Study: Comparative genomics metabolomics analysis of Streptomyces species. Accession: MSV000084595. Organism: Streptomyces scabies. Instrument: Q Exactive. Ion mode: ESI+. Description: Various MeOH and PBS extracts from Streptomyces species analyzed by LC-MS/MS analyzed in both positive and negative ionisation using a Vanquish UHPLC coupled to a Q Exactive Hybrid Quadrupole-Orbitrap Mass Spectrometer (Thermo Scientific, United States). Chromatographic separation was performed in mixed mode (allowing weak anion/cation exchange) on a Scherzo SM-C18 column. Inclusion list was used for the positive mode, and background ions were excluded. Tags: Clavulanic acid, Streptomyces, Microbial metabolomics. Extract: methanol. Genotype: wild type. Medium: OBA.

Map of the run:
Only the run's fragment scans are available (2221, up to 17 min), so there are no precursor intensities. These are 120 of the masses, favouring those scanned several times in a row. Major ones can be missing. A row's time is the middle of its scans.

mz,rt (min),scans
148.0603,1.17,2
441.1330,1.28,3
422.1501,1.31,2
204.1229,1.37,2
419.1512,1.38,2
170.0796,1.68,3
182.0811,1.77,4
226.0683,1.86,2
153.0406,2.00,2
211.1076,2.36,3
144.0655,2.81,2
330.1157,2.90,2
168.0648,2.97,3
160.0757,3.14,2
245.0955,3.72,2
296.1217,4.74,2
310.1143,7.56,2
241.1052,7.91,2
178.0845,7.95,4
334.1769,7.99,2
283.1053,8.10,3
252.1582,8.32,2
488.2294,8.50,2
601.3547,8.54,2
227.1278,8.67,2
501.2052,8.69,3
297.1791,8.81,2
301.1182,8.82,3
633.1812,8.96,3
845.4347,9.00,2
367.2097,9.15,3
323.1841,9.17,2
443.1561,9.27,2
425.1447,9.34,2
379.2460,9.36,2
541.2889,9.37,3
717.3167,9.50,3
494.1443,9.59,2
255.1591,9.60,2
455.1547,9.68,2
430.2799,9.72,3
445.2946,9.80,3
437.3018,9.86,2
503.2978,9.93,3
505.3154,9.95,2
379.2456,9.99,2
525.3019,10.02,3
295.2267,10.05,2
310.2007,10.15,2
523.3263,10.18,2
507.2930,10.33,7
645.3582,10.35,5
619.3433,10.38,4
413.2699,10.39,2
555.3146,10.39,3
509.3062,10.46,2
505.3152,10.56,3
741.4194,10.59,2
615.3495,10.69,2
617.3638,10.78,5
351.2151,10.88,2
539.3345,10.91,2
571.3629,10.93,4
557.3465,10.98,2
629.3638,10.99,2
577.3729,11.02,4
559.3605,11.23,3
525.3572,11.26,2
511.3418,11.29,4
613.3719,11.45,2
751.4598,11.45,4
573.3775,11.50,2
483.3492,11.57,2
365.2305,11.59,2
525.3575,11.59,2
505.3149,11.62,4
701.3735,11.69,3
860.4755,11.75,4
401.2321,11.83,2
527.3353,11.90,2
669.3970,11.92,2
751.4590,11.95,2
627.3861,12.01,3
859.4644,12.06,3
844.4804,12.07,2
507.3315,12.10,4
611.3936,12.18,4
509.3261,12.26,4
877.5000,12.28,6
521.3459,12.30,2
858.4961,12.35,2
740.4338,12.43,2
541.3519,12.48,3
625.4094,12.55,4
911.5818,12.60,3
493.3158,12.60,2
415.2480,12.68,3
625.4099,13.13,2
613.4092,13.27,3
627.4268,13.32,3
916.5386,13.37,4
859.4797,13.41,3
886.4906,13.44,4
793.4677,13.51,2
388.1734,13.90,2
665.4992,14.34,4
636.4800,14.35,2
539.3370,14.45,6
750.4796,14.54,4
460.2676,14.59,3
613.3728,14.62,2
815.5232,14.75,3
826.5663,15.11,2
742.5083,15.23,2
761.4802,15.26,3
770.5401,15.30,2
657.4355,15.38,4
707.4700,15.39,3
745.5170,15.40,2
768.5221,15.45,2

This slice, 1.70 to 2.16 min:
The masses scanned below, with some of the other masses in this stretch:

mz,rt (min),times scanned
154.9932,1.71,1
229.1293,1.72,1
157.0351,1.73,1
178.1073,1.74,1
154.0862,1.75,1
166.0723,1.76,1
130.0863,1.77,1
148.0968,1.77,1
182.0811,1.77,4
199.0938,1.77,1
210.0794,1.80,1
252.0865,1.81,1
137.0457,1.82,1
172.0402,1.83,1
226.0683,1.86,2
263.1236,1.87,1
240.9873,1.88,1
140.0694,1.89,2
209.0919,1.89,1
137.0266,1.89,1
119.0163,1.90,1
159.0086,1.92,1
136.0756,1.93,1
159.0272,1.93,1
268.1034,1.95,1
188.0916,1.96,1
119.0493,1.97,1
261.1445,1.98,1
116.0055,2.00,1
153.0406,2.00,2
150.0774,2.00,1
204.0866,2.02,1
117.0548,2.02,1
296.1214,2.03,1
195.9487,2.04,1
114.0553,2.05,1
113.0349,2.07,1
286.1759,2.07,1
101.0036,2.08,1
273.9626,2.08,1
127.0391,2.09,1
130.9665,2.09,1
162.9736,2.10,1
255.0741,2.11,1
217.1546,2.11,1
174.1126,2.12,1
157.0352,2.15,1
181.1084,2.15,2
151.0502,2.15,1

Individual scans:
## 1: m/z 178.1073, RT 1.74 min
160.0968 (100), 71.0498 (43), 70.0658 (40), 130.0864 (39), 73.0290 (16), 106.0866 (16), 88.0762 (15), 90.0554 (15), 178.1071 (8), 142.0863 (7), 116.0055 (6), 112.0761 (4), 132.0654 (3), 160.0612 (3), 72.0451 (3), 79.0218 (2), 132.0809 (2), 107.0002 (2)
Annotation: Likely formula C7H15NO4 ([M+H]+, ion C7H16NO4+).
Peaks:
m/z 178.1071 precursor
m/z 160.0968 C7H14NO3+
m/z 142.0863 C7H12NO2+
m/z 130.0864 C6H12NO2+
m/z 112.0761 C6H10NO+
m/z 106.0866 C4H12NO2+
m/z 90.0554 C3H8NO2+
m/z 88.0762 C4H10NO+
m/z 73.0290 C3H5O2+
m/z 71.0498 C4H7O+
m/z 70.0658 C4H8N+

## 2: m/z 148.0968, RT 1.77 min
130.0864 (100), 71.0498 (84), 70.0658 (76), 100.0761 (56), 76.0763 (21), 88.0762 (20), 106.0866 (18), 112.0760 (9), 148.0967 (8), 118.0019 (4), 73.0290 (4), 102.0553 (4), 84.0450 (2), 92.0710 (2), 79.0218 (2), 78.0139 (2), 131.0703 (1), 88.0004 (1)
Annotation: The ion is C6H14NO3+.
Peaks:
m/z 148.0967 precursor
m/z 130.0864 C6H12NO2+
m/z 112.0760 C6H10NO+
m/z 106.0866 C4H12NO2+
m/z 100.0761 C5H10NO+
m/z 88.0762 C4H10NO+
m/z 76.0763 C3H10NO+
m/z 71.0498 C4H7O+
m/z 70.0658 C4H8N+

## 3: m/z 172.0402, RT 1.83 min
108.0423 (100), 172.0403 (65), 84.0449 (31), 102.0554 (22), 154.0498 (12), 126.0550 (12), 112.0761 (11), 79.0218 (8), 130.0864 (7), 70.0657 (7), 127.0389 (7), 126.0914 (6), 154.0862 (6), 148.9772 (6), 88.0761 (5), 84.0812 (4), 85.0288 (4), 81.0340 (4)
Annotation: Ion formula probably C5H11NNaO2S+. This ion alone may not settle the call.
Peaks:
m/z 172.0403 precursor
m/z 108.0423 C4H7NNaO+
m/z 102.0554 C4H8NO2+
m/z 88.0761 C4H10NO+
m/z 84.0449 C4H6NO+
m/z 79.0218 C2H7OS+
m/z 70.0657 C4H8N+

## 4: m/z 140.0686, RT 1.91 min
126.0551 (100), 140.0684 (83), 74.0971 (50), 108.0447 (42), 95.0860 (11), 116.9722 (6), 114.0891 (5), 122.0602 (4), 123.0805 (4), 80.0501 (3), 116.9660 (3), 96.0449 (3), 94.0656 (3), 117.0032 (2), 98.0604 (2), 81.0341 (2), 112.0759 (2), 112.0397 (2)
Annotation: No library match. No formula scored well.

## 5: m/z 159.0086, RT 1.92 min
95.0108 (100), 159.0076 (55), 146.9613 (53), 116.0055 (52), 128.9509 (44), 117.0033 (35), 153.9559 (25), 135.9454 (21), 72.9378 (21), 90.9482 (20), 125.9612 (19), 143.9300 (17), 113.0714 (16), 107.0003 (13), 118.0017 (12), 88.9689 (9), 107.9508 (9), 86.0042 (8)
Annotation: Likely inorganic or metal-containing ion. This scan alone may not settle the call.

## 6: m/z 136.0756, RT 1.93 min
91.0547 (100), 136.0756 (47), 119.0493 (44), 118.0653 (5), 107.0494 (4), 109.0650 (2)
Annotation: The ion is C8H10NO+. Possibly formed in the source.
Peaks:
m/z 136.0756 precursor
m/z 119.0493 C8H7O+
m/z 118.0653 C8H8N+
m/z 91.0547 C7H7+

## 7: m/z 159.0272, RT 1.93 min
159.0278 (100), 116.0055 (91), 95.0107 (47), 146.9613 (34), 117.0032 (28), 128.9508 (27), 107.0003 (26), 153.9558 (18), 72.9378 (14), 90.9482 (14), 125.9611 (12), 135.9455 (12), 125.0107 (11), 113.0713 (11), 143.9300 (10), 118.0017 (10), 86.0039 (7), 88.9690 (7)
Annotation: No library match. No formula scored well. Mass differences fit CH2O2 + H2O to 95.0107.

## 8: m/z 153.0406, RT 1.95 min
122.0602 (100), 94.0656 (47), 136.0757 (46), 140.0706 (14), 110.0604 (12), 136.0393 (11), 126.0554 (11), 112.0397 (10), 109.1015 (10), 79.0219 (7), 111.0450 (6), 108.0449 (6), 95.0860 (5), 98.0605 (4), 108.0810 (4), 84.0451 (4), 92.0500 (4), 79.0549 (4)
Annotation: Ion formula probably C5H5N4O2+. This scan alone may not settle the call. Much of the strong signal is not assigned to this ion.

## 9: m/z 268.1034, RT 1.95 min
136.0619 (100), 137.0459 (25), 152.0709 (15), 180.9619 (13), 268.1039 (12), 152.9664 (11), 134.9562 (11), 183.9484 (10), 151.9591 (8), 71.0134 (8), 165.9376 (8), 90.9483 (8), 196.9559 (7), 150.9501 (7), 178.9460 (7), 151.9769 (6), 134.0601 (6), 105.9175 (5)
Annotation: Likely formula C10H13N5O4 ([M+H]+, ion C10H14N5O4+). This scan alone may not settle the call.
Ranked candidates for C10H13N5O4 [M+H]+:
29% Adenosine, Nc1ncnc2c1ncn2C1OC(CO)C(O)C1O
71% something else
Peaks:
m/z 268.1039 precursor
m/z 152.0709 C8H10NO2+
m/z 137.0459 C5H5N4O+
m/z 136.0619 C5H6N5+
m/z 134.0601 C8H8NO+
m/z 71.0134 C3H3O2+

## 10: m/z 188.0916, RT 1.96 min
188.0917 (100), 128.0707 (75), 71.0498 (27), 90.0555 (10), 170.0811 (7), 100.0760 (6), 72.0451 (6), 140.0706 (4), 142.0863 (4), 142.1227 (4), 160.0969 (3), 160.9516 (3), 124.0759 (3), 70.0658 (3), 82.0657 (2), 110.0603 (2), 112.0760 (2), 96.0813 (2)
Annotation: Likely formula C8H13NO4 ([M+H]+, ion C8H14NO4+).
Peaks:
m/z 188.0917 precursor
m/z 170.0811 C8H12NO3+
m/z 160.0969 C7H14NO3+
m/z 142.0863 C7H12NO2+
m/z 140.0706 C7H10NO2+
m/z 128.0707 C6H10NO2+
m/z 124.0759 C7H10NO+
m/z 100.0760 C5H10NO+
m/z 90.0555 C3H8NO2+
m/z 72.0451 C3H6NO+
m/z 71.0498 C4H7O+

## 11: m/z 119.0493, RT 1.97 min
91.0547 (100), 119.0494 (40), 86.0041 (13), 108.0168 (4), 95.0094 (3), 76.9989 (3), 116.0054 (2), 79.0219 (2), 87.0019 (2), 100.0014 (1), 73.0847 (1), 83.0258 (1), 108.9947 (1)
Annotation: The ion is C8H7O+. This scan alone may not settle the call.
Peaks:
m/z 119.0494 precursor
m/z 91.0547 C7H7+

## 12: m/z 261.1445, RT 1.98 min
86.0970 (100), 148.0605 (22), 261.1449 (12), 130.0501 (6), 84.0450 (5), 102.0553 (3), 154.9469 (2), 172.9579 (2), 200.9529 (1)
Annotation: Likely Leu-Glu, CC(C)CC(N)C(=O)NC(CCC(=O)O)C(=O)O or a close isomer (C11H20N2O5, [M+H]+). Likely class: Carboxylic acids and derivatives.
Peaks:
m/z 261.1449 precursor
m/z 148.0605 C5H10NO4+
m/z 130.0501 C5H8NO3+
m/z 86.0970 C5H12N+
m/z 84.0450 C4H6NO+

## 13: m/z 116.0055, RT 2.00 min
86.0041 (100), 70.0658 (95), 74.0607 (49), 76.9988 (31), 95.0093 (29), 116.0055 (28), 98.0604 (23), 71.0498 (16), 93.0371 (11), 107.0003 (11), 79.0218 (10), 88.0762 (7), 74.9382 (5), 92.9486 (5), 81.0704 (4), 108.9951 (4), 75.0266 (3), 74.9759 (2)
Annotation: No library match. No formula scored well.

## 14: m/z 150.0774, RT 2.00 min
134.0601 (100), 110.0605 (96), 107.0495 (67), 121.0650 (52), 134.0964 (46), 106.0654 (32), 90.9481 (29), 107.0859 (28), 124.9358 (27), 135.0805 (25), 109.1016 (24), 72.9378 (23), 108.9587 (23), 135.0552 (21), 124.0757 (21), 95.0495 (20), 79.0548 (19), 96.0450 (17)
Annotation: The ion is C6H8N5+. This scan alone may not settle the call. Much of the strong signal is not assigned to this ion.

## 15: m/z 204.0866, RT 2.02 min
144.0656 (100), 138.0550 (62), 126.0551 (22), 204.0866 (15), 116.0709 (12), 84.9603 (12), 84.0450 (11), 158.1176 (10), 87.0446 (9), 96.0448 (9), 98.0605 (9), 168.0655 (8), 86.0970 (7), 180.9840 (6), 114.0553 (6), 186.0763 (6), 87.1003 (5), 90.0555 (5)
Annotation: Likely formula C8H13NO5 ([M+H]+, ion C8H14NO5+).
Ranked candidates for C8H13NO5 [M+H]+:
11% N2-Acetyl-aminoadipate, CC(=O)NC(CCCC(=O)O)C(=O)O
89% something else
Peaks:
m/z 204.0866 precursor
m/z 186.0763 C8H12NO4+
m/z 168.0655 C8H10NO3+
m/z 144.0656 C6H10NO3+
m/z 138.0550 C7H8NO2+
m/z 126.0551 C6H8NO2+
m/z 116.0709 C5H10NO2+
m/z 114.0553 C5H8NO2+
m/z 98.0605 C5H8NO+
m/z 96.0448 C5H6NO+
m/z 90.0555 C3H8NO2+
m/z 87.0446 C4H7O2+
m/z 86.0970 C5H12N+
m/z 84.0450 C4H6NO+

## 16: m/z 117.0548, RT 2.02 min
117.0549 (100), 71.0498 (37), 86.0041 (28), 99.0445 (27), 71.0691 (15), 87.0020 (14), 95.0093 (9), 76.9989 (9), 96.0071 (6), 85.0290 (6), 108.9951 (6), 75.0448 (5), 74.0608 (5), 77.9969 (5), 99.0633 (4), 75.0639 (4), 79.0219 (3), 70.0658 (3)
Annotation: Likely formula C5H8O3 ([M+H]+, ion C5H9O3+).

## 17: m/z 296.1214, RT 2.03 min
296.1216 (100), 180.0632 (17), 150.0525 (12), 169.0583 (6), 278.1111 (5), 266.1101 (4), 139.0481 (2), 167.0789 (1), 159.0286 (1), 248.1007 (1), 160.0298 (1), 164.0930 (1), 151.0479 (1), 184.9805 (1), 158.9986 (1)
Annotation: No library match. Candidate ion formulas, none certain: C11H19N3NaO5+ 0.31. Mass differences fit H2O to 278.1111.

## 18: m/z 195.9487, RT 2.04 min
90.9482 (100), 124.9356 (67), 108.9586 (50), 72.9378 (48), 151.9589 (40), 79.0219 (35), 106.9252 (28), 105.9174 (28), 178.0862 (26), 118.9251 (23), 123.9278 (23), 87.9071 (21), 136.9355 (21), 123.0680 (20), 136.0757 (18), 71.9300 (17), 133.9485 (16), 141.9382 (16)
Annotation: Likely inorganic or metal-containing ion.

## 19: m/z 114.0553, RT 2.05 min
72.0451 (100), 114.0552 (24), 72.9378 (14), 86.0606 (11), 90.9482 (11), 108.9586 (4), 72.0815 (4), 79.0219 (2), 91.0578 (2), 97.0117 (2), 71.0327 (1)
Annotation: Likely formula C5H7NO2 ([M+H]+, ion C5H8NO2+).
Peaks:
m/z 114.0552 precursor
m/z 86.0606 C4H8NO+
m/z 72.0451 C3H6NO+

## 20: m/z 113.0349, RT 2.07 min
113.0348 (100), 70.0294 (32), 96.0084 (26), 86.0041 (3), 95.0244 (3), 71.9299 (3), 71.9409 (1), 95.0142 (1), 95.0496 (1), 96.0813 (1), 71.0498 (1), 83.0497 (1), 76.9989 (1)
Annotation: Tentatively Uracil, O=c1cc[nH]c(=O)[nH]1 (C4H4N2O2, [M+H]+). Likely class: Diazines.
Ranked candidates for C4H4N2O2 [M+H]+:
68% Uracil, O=c1cc[nH]c(=O)[nH]1
32% something else
Peaks:
m/z 113.0348 precursor
m/z 96.0084 C4H2NO2+
m/z 95.0244 C4H3N2O+
m/z 70.0294 C3H4NO+

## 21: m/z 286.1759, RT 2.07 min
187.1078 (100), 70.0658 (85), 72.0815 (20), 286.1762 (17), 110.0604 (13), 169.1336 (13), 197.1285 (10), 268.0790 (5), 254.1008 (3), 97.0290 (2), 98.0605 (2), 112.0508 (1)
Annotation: Likely formula C13H23N3O4 ([M+H]+, ion C13H24N3O4+).
Ranked candidates for C13H23N3O4 [M+H]+:
46% Val-Pro-Ala, CC(NC(=O)C1CCCN1C(=O)C(N)C(C)C)C(=O)O
54% something else
Peaks:
m/z 286.1762 precursor
m/z 197.1285 C10H17N2O2+
m/z 187.1078 C8H15N2O3+
m/z 169.1336 C9H17N2O+
m/z 110.0604 C6H8NO+
m/z 72.0815 C4H10N+
m/z 70.0658 C4H8N+

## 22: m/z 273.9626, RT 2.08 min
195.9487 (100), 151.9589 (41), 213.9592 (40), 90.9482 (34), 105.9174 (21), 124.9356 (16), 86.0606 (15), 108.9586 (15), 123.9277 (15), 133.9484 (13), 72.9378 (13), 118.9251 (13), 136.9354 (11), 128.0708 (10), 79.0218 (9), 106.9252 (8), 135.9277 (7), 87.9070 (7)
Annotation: Likely inorganic or metal-containing ion.

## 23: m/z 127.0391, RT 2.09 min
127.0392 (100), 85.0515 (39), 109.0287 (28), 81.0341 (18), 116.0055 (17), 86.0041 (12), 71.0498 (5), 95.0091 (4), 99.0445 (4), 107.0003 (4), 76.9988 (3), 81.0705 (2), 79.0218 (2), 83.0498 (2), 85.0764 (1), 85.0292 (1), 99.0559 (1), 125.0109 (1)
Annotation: The ion is C6H7O3+.

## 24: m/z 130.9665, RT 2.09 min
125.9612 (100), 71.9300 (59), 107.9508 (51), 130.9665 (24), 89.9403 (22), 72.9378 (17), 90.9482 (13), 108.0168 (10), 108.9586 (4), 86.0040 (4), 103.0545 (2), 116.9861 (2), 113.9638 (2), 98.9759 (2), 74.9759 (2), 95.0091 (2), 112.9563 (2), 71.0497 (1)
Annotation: Likely inorganic or metal-containing ion.

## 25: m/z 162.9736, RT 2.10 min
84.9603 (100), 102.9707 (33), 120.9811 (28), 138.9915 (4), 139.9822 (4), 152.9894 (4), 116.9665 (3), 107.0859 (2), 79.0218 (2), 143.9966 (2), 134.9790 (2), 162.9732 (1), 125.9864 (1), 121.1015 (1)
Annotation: Reads as calcium adduct ion (CaC3H7O3S+).

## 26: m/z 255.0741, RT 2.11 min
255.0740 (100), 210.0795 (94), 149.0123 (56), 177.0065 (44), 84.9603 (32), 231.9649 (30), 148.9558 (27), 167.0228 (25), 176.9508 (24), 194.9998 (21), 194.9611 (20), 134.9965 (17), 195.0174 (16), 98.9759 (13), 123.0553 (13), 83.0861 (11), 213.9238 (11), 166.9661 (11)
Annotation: Ion formula probably C9H16KN2O4+. This ion alone may not settle the call.

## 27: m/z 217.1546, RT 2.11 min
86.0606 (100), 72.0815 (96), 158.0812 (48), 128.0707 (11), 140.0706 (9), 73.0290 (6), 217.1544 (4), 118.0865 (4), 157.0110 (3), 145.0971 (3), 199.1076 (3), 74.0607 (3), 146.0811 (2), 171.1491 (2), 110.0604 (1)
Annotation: Likely formula C10H20N2O3 ([M+H]+, ion C10H21N2O3+). Likely class: Carboxylic acids and derivatives.
Peaks:
m/z 217.1544 precursor
m/z 158.0812 C7H12NO3+
m/z 140.0706 C7H10NO2+
m/z 128.0707 C6H10NO2+
m/z 86.0606 C4H8NO+
m/z 73.0290 C3H5O2+
m/z 72.0815 C4H10N+

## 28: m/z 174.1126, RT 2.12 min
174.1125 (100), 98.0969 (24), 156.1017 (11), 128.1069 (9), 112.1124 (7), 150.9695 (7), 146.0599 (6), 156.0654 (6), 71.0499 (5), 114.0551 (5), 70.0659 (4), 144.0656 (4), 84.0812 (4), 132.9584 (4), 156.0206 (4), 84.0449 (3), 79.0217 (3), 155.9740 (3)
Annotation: Likely formula C8H15NO3 ([M+H]+, ion C8H16NO3+).
Peaks:
m/z 174.1125 precursor
m/z 156.1017 C8H14NO2+
m/z 144.0656 C6H10NO3+
m/z 128.1069 C7H14NO+
m/z 114.0551 C5H8NO2+
m/z 112.1124 C7H14N+
m/z 98.0969 C6H12N+
m/z 84.0812 C5H10N+
m/z 84.0449 C4H6NO+
m/z 71.0499 C4H7O+
m/z 70.0659 C4H8N+

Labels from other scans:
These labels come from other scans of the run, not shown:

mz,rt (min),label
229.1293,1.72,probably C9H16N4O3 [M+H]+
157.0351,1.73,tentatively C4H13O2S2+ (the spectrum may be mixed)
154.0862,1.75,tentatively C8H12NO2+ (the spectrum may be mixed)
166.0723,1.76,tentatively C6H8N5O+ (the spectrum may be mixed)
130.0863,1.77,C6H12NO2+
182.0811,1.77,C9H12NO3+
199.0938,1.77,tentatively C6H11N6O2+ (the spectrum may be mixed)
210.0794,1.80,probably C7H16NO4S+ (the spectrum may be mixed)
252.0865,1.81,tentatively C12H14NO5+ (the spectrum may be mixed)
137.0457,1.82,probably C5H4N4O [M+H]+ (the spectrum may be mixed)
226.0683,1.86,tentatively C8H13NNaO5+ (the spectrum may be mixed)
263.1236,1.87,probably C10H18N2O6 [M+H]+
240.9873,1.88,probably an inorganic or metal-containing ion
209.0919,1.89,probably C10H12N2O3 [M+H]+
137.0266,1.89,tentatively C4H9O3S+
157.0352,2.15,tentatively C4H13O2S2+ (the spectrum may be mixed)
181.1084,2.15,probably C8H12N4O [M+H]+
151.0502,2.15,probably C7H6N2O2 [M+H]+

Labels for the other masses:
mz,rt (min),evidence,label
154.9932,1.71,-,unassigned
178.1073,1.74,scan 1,probably C7H15NO4 [M+H]+
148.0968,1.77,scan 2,C6H14NO3+
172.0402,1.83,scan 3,tentatively C5H11NNaO2S+
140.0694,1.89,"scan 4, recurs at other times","unassigned (perhaps background, or a peak's tail)"
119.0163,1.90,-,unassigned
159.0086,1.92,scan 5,probably an inorganic or metal-containing ion
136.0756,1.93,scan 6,C8H10NO+
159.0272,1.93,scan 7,unassigned
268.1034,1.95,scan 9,probably C10H13N5O4 [M+H]+
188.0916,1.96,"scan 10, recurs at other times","probably C8H13NO4 [M+H]+ (perhaps background, or a peak's tail)"
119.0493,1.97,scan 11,probably C8H7O+
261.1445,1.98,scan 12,"likely Leu-Glu or an isomer, C11H20N2O5 [M+H]+"
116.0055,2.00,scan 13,unassigned
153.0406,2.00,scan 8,tentatively C5H5N4O2+ (the spectrum may be mixed)
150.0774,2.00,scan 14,probably C6H8N5+ (the spectrum may be mixed)
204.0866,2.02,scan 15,probably C8H13NO5 [M+H]+
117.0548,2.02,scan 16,probably C5H8O3 [M+H]+
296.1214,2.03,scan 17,unassigned
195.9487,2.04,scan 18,probably an inorganic or metal-containing ion
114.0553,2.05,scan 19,probably C5H7NO2 [M+H]+
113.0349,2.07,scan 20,"tentatively Uracil, C4H4N2O2 [M+H]+"
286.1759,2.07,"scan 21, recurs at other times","probably C13H23N3O4 [M+H]+ (perhaps background, or a peak's tail)"
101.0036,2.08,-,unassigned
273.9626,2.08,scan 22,probably an inorganic or metal-containing ion
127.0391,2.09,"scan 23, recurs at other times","probably C6H7O3+ (perhaps background, or a peak's tail)"
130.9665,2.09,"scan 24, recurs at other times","probably an inorganic or metal-containing ion (perhaps background, or a peak's tail)"
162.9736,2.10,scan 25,probably a calcium adduct ion
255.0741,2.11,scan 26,tentatively C9H16KN2O4+
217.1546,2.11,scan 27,probably C10H20N2O3 [M+H]+
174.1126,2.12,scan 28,probably C8H15NO3 [M+H]+